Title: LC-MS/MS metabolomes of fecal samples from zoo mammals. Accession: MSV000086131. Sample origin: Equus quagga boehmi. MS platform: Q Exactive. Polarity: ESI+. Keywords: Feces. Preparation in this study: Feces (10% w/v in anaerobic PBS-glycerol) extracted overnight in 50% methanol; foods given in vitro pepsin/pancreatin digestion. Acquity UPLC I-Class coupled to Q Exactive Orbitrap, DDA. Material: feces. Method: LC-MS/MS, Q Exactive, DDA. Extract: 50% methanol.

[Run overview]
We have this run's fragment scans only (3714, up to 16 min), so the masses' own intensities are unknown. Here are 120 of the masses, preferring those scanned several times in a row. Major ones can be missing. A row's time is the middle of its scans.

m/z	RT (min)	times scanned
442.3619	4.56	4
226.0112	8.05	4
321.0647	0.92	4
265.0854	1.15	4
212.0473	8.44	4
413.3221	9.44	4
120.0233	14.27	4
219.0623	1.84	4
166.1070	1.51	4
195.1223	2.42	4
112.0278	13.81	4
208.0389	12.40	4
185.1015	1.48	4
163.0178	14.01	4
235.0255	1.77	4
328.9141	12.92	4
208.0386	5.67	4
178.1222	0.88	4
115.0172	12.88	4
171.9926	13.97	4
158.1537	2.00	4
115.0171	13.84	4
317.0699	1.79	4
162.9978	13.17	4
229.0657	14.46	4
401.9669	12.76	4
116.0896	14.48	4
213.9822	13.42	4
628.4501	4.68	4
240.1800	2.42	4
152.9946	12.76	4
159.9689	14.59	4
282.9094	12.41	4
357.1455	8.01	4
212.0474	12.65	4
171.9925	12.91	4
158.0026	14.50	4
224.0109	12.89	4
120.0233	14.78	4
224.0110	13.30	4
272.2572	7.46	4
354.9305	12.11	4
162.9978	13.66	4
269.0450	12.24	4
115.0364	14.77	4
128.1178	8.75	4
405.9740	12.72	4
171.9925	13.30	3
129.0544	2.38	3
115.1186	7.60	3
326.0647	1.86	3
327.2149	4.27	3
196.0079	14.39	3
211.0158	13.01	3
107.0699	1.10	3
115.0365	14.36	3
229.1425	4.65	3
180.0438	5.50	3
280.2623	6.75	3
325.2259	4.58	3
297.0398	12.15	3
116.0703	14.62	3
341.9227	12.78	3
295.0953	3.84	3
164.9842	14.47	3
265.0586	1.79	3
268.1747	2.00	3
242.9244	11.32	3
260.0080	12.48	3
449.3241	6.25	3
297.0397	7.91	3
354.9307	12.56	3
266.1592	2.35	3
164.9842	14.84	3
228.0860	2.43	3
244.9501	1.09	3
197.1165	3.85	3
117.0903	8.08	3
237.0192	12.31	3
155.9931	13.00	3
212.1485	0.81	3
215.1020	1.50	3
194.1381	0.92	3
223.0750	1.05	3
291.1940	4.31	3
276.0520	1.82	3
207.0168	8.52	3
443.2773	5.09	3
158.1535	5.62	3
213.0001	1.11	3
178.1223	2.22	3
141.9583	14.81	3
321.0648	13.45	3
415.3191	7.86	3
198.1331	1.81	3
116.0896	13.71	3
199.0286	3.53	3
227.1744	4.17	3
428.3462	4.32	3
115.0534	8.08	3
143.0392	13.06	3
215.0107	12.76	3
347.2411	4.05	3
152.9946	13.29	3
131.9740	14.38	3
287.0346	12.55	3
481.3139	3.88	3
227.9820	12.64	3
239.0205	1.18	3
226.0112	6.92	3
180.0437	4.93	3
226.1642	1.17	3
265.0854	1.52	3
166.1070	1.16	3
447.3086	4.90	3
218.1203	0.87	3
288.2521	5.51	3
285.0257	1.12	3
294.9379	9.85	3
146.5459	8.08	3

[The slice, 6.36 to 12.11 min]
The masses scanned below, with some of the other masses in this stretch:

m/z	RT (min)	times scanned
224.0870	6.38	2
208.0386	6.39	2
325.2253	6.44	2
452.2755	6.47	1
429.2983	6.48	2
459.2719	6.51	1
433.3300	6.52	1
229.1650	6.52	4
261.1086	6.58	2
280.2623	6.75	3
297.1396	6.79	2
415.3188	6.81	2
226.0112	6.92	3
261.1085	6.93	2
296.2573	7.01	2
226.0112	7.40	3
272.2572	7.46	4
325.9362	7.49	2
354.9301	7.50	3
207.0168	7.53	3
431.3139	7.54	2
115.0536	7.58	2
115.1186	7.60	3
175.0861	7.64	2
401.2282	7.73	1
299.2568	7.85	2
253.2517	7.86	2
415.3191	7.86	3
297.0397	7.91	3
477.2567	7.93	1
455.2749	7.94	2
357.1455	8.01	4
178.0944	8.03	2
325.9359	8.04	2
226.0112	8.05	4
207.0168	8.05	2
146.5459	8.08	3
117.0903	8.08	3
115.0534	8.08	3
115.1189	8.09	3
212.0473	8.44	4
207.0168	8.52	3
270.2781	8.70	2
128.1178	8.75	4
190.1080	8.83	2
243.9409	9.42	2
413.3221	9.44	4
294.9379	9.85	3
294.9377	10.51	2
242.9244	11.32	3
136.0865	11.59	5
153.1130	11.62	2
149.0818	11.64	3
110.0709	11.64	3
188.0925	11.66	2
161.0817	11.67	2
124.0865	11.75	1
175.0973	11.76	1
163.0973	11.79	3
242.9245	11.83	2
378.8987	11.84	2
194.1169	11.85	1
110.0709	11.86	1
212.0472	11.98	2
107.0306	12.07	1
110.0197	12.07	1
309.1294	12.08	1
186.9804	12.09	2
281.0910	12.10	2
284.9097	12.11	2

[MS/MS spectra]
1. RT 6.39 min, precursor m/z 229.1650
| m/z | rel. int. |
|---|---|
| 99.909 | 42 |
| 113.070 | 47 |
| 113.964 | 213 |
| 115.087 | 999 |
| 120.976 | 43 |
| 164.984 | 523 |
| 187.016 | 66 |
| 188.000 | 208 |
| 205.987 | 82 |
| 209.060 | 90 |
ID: Composition C10H21N4O2+; not identified further.

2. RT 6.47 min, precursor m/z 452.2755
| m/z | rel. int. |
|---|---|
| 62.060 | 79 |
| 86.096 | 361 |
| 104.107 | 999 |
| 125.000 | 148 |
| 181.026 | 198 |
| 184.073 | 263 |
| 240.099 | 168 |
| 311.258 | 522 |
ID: Peaks explained: 311.258 C19H35O3+, 104.107 C5H14NO+. Composition C21H43NO7P+; not identified further. Likely class: Glycerophospholipids.

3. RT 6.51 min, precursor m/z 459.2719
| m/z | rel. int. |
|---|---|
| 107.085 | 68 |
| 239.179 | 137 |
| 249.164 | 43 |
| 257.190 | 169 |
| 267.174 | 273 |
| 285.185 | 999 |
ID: Fragment formulas: 285.185 C19H25O2+, 267.174 C19H23O+. Composition C27H39O6+; not identified further.

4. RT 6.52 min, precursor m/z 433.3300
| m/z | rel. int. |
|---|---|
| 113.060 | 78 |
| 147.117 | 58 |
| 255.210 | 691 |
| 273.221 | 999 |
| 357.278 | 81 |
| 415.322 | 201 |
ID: Composition C27H45O4+; not identified further.

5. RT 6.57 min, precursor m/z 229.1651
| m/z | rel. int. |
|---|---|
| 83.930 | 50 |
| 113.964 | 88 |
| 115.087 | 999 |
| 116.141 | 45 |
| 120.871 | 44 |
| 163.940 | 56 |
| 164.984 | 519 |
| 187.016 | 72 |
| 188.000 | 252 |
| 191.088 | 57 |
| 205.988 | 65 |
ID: Composition C10H21N4O2+; not identified further.

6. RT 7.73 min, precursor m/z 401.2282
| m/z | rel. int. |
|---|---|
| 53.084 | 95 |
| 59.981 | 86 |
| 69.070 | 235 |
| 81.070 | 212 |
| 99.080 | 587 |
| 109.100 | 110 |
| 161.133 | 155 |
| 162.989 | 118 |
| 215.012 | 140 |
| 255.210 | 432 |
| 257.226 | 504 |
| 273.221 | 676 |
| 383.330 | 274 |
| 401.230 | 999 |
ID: By mass alone: 99.080 C6H11O+, 81.070 C6H9+, 69.070 C5H9+. Ranked ion formulas (unconfirmed): C22H32F3O3+ 0.25; C22H34NaO5+ 0.11.

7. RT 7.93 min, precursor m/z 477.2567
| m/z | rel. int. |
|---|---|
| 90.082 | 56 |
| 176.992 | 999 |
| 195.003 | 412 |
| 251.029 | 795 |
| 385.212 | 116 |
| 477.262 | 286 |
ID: Tentatively the lipid LPG O-15:1 (C21H43O8P, [M+Na]+).

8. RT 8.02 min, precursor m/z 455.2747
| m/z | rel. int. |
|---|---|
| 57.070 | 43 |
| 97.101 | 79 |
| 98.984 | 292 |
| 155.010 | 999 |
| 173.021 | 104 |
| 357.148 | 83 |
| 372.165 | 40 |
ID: Appears at about the same time as scan 7, and the two masses fit one molecule, C21H43O8P, as [M+Na]+ there and [M+H]+ here. The ion is then C21H44O8P+.

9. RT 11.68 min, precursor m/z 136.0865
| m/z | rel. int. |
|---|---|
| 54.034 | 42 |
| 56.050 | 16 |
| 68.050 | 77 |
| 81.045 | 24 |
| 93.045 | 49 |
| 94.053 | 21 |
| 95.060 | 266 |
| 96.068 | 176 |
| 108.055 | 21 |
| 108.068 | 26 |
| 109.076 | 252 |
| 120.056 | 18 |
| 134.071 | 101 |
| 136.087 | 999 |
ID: Composition C7H10N3+; not identified further.

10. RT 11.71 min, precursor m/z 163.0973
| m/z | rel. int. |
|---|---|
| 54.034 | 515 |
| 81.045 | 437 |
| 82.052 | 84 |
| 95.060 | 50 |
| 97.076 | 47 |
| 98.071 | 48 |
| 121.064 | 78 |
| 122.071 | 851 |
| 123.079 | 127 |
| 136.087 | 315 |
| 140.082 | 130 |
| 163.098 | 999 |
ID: Composition C8H11N4+; not identified further.

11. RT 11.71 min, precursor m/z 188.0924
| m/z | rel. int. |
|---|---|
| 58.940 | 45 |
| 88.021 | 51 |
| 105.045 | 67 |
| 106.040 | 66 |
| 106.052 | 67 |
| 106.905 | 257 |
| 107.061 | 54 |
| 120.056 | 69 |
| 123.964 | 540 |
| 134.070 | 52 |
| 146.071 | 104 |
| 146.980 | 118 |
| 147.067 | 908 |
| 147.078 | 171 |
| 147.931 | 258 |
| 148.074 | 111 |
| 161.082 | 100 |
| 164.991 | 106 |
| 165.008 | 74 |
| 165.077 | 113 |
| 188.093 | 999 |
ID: Fragments: 161.082 C8H9N4+, 147.067 C7H7N4+, 146.071 C8H8N3+, 120.056 C6H6N3+. Composition C9H10N5+; not identified further.

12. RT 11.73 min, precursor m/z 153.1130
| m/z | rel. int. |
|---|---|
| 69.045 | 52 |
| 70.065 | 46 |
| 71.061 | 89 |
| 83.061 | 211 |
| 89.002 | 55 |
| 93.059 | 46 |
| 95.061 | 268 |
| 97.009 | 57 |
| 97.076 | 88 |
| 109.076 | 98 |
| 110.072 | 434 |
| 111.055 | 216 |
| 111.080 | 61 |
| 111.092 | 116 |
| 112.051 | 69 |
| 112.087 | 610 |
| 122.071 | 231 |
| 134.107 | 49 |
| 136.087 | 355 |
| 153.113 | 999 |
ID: Composition C7H13N4+; not identified further.

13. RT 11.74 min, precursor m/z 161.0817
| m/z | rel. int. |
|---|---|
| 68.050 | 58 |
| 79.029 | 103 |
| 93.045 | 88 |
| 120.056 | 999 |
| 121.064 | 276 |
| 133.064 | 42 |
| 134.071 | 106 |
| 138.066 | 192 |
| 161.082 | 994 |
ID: Composition C8H9N4+; not identified further.

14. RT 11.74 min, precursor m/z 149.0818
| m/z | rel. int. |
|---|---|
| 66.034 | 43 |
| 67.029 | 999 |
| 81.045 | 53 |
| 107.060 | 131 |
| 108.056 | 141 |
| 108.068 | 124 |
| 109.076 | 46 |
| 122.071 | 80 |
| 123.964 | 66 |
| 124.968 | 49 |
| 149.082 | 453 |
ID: Fragment formulas: 122.071 C6H8N3+, 109.076 C6H9N2+, 108.056 C5H6N3+, 107.060 C6H7N2+, 81.045 C4H5N2+, 67.029 C3H3N2+. Composition C7H9N4+; not identified further.

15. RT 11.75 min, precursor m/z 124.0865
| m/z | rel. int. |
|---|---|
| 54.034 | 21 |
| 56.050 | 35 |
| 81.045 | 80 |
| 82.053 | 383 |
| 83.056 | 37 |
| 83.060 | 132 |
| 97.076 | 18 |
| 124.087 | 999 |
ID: Peaks explained: 83.060 C4H7N2+, 81.045 C4H5N2+, 56.050 C3H6N+. Composition C6H10N3+; not identified further.

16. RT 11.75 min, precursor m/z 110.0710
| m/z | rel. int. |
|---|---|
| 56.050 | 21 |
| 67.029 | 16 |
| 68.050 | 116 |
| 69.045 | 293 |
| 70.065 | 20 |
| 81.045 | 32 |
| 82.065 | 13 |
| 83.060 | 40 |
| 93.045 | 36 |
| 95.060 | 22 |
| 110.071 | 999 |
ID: Fragment formulas: 69.045 C3H5N2+, 68.050 C4H6N+. Composition C5H8N3+; not identified further.

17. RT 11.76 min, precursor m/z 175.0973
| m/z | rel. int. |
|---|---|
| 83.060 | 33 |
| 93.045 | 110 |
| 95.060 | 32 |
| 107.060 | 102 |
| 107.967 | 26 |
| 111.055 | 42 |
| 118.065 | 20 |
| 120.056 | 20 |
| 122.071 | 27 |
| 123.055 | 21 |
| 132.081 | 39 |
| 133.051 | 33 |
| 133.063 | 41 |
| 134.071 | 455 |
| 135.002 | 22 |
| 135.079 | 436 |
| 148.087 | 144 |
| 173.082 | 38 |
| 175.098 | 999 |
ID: Peaks explained: 148.087 C8H10N3+, 134.071 C7H8N3+. Composition C9H11N4+; not identified further.

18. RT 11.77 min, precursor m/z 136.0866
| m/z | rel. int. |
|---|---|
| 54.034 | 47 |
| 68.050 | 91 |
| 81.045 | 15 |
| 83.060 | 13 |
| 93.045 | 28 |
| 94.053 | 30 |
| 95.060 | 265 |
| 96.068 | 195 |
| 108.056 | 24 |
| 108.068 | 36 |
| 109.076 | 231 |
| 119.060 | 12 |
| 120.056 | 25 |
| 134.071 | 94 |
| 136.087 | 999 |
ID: Composition C7H10N3+; not identified further.

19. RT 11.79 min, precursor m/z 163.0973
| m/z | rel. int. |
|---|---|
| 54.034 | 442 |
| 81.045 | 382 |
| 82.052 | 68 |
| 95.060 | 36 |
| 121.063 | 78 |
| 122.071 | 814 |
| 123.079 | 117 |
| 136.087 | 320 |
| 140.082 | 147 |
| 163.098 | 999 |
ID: Composition C8H11N4+; not identified further.

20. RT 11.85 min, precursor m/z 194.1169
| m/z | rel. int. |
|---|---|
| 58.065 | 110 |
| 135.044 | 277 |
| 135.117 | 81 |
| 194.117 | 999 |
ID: Composition C11H16NO2+; not identified further.

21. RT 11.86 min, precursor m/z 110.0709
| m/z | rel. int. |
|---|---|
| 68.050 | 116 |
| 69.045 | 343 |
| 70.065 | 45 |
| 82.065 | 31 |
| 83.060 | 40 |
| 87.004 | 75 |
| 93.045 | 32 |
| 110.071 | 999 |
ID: Assigned ions: 93.045 C5H5N2+, 83.060 C4H7N2+, 70.065 C4H8N+, 69.045 C3H5N2+, 68.050 C4H6N+. Composition C5H8N3+; not identified further.

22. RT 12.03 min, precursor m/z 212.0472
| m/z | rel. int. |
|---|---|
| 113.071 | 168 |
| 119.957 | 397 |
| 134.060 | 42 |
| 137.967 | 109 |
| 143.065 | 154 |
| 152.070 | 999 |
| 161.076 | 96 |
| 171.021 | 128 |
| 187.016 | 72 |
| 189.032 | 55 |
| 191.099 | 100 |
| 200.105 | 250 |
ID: Probably not a sample metabolite as such: iron adduct ion, FeC7H14N3O+. A better scan would help confirm this.

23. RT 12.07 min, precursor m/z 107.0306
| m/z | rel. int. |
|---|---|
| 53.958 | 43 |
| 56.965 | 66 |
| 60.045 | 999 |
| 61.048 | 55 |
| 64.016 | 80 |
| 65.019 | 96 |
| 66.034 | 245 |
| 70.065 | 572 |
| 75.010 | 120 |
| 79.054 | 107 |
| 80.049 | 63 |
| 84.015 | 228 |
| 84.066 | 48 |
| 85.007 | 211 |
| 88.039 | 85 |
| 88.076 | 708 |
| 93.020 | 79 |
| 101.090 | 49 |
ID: Unknown.

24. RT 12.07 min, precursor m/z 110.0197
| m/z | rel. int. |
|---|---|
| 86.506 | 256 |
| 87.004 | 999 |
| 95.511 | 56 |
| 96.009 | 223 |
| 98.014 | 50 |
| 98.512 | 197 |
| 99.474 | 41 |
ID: Reads as inorganic or metal-containing ion. A better scan would help confirm this.

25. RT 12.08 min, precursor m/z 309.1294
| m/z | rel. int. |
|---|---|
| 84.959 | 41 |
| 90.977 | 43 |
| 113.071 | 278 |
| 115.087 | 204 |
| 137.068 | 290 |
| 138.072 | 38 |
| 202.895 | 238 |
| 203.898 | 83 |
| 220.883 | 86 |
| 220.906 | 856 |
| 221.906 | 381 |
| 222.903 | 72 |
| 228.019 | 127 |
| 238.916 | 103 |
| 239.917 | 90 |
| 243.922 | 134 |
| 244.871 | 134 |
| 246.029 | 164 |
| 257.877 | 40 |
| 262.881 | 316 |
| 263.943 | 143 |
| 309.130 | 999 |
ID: By mass alone: 115.087 C5H11N2O+, 113.071 C5H9N2O+.

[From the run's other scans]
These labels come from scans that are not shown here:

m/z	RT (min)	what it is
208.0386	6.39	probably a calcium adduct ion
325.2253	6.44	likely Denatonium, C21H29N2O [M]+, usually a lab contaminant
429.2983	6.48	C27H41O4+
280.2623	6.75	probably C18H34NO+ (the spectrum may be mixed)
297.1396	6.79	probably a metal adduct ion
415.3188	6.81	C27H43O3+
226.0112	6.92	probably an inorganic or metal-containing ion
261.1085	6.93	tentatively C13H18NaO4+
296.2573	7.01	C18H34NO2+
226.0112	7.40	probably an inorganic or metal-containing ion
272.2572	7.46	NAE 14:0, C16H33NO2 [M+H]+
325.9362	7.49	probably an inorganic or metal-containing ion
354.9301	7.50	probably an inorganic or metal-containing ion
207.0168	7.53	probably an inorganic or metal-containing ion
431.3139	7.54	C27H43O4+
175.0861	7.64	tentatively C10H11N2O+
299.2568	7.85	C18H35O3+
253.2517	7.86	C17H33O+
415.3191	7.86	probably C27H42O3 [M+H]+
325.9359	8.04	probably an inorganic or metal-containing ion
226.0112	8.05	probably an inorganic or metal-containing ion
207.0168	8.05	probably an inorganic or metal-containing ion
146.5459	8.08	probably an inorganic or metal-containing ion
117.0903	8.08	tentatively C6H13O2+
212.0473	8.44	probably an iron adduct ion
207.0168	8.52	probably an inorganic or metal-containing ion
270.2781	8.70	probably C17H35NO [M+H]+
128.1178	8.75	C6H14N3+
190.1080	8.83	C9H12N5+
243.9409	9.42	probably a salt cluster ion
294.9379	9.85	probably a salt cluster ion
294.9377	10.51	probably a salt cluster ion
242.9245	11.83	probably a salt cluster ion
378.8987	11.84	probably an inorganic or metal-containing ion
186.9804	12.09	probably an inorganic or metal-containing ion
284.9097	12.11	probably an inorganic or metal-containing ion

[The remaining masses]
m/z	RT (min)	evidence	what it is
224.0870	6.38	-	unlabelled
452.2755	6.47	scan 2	C21H43NO7P+
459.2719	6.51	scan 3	C27H39O6+
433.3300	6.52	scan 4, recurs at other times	C27H45O4+ (perhaps background, or a peak's tail)
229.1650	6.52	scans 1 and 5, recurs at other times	C10H21N4O2+ (perhaps background, or a peak's tail)
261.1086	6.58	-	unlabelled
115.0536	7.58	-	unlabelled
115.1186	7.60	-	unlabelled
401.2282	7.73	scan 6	unlabelled
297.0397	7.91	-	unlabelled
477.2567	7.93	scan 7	tentatively LPG O-15:1, C21H43O8P [M+Na]+
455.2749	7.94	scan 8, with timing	probably [M+H]+ of the molecule that gives 477.2567 (tentatively LPG O-15:1)
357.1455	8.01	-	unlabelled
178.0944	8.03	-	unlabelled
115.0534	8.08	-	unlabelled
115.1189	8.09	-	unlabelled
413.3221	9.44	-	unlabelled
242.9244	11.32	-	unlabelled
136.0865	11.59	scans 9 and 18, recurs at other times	C7H10N3+ (perhaps background, or a peak's tail)
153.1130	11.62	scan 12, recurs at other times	C7H13N4+ (perhaps background, or a peak's tail)
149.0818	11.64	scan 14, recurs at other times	C7H9N4+ (perhaps background, or a peak's tail)
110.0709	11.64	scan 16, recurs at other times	C5H8N3+ (perhaps background, or a peak's tail)
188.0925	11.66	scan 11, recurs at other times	C9H10N5+ (perhaps background, or a peak's tail)
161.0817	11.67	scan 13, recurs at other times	C8H9N4+ (perhaps background, or a peak's tail)
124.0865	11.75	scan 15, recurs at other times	C6H10N3+ (perhaps background, or a peak's tail)
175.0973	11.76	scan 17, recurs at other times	C9H11N4+ (perhaps background, or a peak's tail)
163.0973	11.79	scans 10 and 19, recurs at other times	C8H11N4+ (perhaps background, or a peak's tail)
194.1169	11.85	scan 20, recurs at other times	C11H16NO2+ (perhaps background, or a peak's tail)
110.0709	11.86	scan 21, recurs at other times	C5H8N3+ (perhaps background, or a peak's tail)
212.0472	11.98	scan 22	probably an iron adduct ion
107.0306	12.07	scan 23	unlabelled
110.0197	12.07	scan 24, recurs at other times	probably an inorganic or metal-containing ion (perhaps background, or a peak's tail)
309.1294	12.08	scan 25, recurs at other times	unlabelled (perhaps background, or a peak's tail)
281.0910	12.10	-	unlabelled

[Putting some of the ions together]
- At 7.93 min, 2 masses probably come from one molecule, tentatively LPG O-15:1 (C21H43O8P): 477.2567 [M+Na]+ and 455.2749 [M+H]+.